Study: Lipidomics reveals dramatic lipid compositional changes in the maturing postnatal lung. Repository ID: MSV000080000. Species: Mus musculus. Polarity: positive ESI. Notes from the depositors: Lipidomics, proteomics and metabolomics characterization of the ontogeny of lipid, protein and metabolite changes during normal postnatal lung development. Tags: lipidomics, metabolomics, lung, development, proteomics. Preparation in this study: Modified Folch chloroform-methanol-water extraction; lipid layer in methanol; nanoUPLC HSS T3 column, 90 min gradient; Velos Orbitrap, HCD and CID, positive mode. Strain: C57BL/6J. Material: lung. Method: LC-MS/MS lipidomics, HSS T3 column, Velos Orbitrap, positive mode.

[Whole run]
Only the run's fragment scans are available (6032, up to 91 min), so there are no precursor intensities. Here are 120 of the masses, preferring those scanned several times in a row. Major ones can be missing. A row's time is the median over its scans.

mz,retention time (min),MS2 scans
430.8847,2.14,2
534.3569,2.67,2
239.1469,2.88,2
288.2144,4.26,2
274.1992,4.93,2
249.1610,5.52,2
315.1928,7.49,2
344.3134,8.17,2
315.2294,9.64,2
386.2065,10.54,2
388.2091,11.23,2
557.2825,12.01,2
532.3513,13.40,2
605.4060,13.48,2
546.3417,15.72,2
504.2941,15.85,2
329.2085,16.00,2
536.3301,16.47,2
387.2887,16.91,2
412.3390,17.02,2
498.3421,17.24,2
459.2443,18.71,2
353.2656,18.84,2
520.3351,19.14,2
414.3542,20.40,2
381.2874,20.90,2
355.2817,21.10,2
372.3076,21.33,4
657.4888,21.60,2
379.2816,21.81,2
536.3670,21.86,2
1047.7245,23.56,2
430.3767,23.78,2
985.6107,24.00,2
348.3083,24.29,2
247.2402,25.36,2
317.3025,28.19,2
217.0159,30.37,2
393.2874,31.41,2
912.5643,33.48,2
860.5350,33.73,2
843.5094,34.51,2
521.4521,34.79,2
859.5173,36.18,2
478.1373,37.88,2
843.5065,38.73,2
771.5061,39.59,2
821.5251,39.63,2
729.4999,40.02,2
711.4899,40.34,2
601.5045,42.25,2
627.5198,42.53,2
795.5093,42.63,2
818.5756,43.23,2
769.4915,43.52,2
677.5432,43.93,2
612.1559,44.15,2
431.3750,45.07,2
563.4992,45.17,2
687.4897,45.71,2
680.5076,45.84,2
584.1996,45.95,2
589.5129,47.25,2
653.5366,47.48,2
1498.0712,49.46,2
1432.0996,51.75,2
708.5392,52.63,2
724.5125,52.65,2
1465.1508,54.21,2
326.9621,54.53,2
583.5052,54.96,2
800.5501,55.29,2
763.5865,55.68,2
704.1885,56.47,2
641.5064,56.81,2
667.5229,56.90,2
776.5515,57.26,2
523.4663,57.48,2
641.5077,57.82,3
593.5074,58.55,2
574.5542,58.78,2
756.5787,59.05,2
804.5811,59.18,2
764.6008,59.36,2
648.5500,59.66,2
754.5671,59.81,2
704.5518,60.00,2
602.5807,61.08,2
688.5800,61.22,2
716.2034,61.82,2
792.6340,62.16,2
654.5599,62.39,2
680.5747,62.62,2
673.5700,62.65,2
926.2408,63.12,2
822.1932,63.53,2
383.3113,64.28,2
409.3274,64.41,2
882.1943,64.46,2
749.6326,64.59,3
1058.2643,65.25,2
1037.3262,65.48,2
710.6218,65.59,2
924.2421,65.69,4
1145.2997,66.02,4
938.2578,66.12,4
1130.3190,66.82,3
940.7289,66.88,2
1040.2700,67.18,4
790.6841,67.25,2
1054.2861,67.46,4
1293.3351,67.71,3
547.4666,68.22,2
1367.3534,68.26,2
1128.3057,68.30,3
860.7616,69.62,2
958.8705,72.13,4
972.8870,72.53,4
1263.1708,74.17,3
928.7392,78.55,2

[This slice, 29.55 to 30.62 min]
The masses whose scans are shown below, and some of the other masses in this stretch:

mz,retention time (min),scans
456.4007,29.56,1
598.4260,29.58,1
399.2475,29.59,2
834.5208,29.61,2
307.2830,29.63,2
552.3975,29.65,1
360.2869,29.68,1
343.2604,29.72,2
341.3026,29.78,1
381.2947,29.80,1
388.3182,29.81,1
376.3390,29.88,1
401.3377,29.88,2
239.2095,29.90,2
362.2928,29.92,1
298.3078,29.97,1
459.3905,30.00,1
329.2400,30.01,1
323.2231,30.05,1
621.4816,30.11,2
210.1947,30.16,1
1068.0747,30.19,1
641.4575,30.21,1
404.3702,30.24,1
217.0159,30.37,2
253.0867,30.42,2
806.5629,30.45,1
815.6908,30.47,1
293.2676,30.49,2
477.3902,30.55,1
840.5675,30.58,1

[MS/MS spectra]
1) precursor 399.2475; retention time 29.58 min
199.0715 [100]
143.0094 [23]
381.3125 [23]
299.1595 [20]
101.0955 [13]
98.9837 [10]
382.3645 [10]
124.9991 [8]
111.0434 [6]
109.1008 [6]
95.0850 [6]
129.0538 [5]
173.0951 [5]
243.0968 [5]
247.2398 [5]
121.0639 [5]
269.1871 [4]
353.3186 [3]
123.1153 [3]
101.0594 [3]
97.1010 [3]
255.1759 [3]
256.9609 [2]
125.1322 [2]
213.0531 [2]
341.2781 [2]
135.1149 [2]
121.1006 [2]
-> Likely Tri(butoxyethyl)phosphate, CCCCOCCOP(=O)(OCCOCCCC)OCCOCCCC or a close isomer (C18H39O7P, [M+H]+). Confidence 0.87. Likely class: Organic phosphoric acids and derivatives.
Annotated peaks:
95.0850 C7H11+
98.9837 H4O4P+
101.0955 C6H13O+
109.1008 C8H13+
111.0434 C6H7O2+
121.0639 C8H9O+
124.9991 C2H6O4P+
129.0538 C6H9O3+
143.0094 C2H8O5P+
173.0951 C12H13O+
199.0715 C6H16O5P+
243.0968 C8H20O6P+
299.1595 C12H28O6P+
Chance of each structure for C18H39O7P [M+H]+:
Tri(butoxyethyl)phosphate, CCCCOCCOP(=O)(OCCOCCCC)OCCOCCCC (0.44)
none of these (0.56)

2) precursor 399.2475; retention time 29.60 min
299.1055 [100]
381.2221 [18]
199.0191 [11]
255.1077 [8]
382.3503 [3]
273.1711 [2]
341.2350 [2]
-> Composition C18H40O7P+; not identified further. This scan alone may not settle the call. Much of the strong signal is not assigned to this ion.

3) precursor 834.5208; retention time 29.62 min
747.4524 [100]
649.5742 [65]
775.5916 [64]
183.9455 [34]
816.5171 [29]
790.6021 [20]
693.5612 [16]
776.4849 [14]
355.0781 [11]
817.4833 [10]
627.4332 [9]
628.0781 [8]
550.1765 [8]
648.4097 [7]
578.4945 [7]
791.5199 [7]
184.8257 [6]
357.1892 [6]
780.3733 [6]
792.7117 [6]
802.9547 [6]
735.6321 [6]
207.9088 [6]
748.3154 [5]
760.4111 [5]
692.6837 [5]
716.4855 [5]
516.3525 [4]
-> Tentative composition C46H77NO10P+. Another ion of the same compound would help confirm this.

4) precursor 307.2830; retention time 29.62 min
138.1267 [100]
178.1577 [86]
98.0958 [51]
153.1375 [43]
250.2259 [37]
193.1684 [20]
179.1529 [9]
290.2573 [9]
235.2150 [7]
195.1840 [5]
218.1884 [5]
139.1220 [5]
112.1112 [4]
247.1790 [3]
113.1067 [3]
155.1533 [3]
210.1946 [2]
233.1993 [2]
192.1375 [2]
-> C18H35N4+; most likely C18H34N4 as [M+H]+. No structure assigned. Confidence 0.99.
Annotated peaks:
98.0958 C6H12N+
138.1267 C9H16N+
139.1220 C8H15N2+
153.1375 C9H17N2+
178.1577 C12H20N+
179.1529 C11H19N2+
193.1684 C12H21N2+
195.1840 C12H23N2+
218.1884 C15H24N+
235.2150 C15H27N2+
250.2259 C15H28N3+
290.2573 C18H32N3+
Chance of each structure for C18H34N4 [M+H]+:
CC1(C)CC(=NN=C2CC(C)(C)NC(C)(C)C2)CC(C)(C)N1 (0.22)
CCC1CC(=NN=C2CC(C)(C)NC(C)(C)C2)CC(C)(C)N1 (0.09)
none of these (0.69)

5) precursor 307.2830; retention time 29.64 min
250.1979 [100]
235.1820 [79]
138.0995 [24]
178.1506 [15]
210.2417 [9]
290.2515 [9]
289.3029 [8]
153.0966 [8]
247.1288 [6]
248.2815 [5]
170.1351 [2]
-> Composition C18H35N4+; not identified further. This scan alone may not settle the call. Much of the strong signal is not assigned to this ion.

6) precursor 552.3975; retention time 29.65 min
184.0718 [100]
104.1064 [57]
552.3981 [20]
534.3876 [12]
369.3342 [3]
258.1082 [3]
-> [M+H]+ of LPC 20:0, C28H58NO7P (rule-based lipid annotation).
Annotated peaks:
104.1064 C5H14NO+
184.0718 C5H15NO4P+
534.3876 C28H57NO6P+
552.3981 C28H59NO7P+ (precursor)

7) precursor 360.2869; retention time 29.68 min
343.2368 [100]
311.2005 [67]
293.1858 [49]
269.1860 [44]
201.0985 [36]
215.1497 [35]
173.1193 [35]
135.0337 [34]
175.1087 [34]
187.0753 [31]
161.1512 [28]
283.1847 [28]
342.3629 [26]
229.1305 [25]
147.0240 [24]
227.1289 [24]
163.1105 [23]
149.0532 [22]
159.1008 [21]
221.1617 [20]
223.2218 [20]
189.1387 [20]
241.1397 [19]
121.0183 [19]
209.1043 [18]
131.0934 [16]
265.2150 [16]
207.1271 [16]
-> Tentative composition C23H38NO2+. Another ion of the same compound would help confirm this. Much of the strong signal is not assigned to this ion.

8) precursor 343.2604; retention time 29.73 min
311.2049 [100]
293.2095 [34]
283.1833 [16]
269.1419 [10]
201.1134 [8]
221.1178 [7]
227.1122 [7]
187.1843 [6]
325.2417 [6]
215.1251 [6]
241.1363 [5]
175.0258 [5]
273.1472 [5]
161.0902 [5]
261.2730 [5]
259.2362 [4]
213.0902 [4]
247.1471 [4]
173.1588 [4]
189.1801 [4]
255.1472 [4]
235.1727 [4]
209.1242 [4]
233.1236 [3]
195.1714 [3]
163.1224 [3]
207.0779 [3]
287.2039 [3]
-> Composition C23H35O2+; not identified further. This scan alone may not settle the call. Much of the strong signal is not assigned to this ion.

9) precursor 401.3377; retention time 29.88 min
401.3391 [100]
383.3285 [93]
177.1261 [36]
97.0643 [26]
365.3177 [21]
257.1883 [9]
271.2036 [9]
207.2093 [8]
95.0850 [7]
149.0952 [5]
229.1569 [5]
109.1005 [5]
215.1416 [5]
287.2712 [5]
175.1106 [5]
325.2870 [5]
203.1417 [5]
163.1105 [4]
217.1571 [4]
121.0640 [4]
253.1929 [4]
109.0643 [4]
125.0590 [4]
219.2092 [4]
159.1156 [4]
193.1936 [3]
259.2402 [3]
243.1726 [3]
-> Tentative: 7-alpha-hydroxy-4-cholesten-3-one (C27H44O2, [M+H]+), CC(C)CCCC(C)C1CCC2C3C(O)CC4=CC(=O)CCC4(C)C3CCC12C, or a close isomer. The spectrum does not separate it from 7alpha-Hydroxy-4-cholesten-3-one (CC(C)CCCC(C)C1CCC2C3C(O)C=C4CC(=O)CCC4(C)C3CCC12C). Belongs to Lipids and lipid-like molecules > Steroids and steroid derivatives.
Annotated peaks:
95.0850 C7H11+
97.0643 C6H9O+
109.1005 C8H13+
121.0640 C8H9O+
125.0590 C7H9O2+
149.0952 C10H13O+
163.1105 C11H15O+
175.1106 C12H15O+
177.1261 C12H17O+
193.1936 C14H25+
203.1417 C14H19O+
207.2093 C15H27+
217.1571 C15H21O+
229.1569 C16H21O+
257.1883 C18H25O+
271.2036 C19H27O+
287.2712 C21H35+
325.2870 C24H37+
365.3177 C27H41+
383.3285 C27H43O+
401.3391 C27H45O2+ (precursor)

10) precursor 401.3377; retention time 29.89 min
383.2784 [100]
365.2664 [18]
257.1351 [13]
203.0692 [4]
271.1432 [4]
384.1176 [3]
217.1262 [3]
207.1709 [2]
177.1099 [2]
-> Composition C27H45O2+; not identified further. This scan alone may not settle the call. Much of the strong signal is not assigned to this ion.

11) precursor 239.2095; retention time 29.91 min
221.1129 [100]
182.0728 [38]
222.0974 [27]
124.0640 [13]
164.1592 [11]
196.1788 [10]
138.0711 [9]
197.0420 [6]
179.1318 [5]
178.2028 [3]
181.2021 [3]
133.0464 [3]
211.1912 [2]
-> Composition C14H27N2O+; not identified further. This scan alone may not settle the call. Much of the strong signal is not assigned to this ion.

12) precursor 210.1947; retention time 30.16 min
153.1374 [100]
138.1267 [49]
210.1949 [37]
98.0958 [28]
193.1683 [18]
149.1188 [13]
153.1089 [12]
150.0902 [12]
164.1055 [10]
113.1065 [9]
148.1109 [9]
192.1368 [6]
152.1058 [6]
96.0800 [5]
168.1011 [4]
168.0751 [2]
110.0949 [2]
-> C12H24N3+; most likely C12H23N3 as [M+H]+. No structure assigned. Confidence 0.84.
Annotated peaks:
96.0800 C6H10N+
98.0958 C6H12N+
113.1065 C6H13N2+
138.1267 C9H16N+
149.1188 C10H15N+•
153.1374 C9H17N2+
193.1683 C12H21N2+
210.1949 C12H24N3+ (precursor)

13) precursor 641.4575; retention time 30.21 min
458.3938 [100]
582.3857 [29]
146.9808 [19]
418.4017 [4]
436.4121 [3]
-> C33H67N2NaO6P+; most likely C33H67N2O6P as [M+Na]+. No structure assigned. Confidence 0.98. Likely class: Sphingolipids.
Annotated peaks:
146.9808 C2H5NaO4P+
458.3938 C28H53NNaO2+
582.3857 C30H58NNaO6P+

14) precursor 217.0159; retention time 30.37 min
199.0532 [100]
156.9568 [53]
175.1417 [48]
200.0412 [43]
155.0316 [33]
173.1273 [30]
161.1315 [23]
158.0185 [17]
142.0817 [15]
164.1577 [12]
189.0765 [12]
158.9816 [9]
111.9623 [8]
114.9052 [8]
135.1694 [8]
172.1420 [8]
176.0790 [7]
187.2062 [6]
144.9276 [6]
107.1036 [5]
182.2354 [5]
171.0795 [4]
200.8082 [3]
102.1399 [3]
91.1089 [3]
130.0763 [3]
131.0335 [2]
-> Not annotated.

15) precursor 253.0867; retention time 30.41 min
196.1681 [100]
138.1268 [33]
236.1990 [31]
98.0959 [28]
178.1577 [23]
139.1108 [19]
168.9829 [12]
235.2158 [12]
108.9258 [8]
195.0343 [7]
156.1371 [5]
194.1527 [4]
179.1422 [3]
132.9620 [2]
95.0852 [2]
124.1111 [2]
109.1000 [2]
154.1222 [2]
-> Fragments with one fitting formula: 139.1108 C9H15O+.

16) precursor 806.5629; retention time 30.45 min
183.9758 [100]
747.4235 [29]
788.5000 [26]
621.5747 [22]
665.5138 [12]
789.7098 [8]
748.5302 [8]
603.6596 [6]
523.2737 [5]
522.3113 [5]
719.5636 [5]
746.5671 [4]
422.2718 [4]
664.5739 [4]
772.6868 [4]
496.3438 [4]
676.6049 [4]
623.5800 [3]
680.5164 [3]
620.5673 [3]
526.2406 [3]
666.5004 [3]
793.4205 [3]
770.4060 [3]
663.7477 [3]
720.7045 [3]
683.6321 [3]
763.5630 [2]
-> Tentative composition C46H81NO8P+. Confidence 0.59.

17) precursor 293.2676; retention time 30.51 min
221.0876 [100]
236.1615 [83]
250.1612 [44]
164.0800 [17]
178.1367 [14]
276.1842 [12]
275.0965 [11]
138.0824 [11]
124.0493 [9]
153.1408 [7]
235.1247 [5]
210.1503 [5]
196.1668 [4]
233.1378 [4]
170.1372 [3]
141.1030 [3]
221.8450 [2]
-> Composition C17H33N4+; not identified further. This scan alone may not settle the call. Much of the strong signal is not assigned to this ion.

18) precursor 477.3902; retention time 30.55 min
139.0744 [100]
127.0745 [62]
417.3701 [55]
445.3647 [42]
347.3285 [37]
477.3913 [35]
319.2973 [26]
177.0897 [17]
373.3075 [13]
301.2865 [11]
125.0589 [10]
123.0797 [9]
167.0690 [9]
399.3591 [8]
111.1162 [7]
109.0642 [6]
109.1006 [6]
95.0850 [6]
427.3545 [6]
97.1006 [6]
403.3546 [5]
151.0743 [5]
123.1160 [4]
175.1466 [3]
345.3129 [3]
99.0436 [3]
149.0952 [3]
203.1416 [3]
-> Composition C30H53O4+; not identified further. Confidence 0.99.
Annotated peaks:
95.0850 C7H11+
97.1006 C7H13+
109.0642 C7H9O+
109.1006 C8H13+
111.1162 C8H15+
123.0797 C8H11O+
125.0589 C7H9O2+
127.0745 C7H11O2+
139.0744 C8H11O2+
151.0743 C9H11O2+
167.0690 C9H11O3+
177.0897 C11H13O2+
301.2865 C22H37+
319.2973 C22H39O+
347.3285 C24H43O+
373.3075 C25H41O2+
399.3591 C28H47O+
403.3546 C27H47O2+
417.3701 C28H49O2+
427.3545 C29H47O2+
445.3647 C29H49O3+
477.3913 C30H53O4+ (precursor)

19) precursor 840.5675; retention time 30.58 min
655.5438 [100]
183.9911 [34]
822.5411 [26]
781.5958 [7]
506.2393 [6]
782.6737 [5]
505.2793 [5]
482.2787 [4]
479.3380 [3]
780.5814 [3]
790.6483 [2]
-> Tentative composition C46H83NO10P+.
Annotated peaks:
183.9911 C7H5O4P+•
655.5438 C39H75O7+

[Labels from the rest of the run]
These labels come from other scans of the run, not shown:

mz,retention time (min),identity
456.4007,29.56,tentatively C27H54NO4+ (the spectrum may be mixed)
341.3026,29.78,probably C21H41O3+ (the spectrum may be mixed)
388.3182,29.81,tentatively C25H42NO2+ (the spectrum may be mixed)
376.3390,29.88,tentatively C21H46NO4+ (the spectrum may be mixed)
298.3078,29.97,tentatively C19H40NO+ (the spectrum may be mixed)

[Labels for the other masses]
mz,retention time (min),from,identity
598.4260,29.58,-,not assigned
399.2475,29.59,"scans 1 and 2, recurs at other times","likely Tri(butoxyethyl)phosphate or an isomer, C18H39O7P [M+H]+, usually a lab contaminant (perhaps background, or a peak's tail)"
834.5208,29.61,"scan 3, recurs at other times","tentatively C46H77NO10P+ (perhaps background, or a peak's tail)"
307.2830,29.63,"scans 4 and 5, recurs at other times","probably C18H34N4 [M+H]+ (perhaps background, or a peak's tail)"
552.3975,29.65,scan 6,"LPC 20:0, C28H58NO7P [M+H]+"
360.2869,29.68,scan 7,tentatively C23H38NO2+ (the spectrum may be mixed)
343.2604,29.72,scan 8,probably C23H35O2+ (the spectrum may be mixed)
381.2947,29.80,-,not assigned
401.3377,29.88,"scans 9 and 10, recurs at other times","tentatively 7-alpha-hydroxy-4-cholesten-3-one or an isomer, C27H44O2 [M+H]+ (perhaps background, or a peak's tail)"
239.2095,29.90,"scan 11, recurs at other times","probably C14H27N2O+ (the spectrum may be mixed) (perhaps background, or a peak's tail)"
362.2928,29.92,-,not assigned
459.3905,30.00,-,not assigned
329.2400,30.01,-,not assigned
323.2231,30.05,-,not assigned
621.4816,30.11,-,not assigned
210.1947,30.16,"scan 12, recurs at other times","probably C12H23N3 [M+H]+ (perhaps background, or a peak's tail)"
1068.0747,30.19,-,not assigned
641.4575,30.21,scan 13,probably C33H67N2O6P [M+Na]+
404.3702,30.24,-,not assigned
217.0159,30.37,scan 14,not assigned
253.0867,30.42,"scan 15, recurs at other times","not assigned (perhaps background, or a peak's tail)"
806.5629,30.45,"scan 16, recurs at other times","tentatively C46H81NO8P+ (perhaps background, or a peak's tail)"
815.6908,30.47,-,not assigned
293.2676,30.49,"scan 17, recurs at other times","probably C17H33N4+ (the spectrum may be mixed) (perhaps background, or a peak's tail)"
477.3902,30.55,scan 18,C30H53O4+
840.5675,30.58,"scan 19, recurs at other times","tentatively C46H83NO10P+ (perhaps background, or a peak's tail)"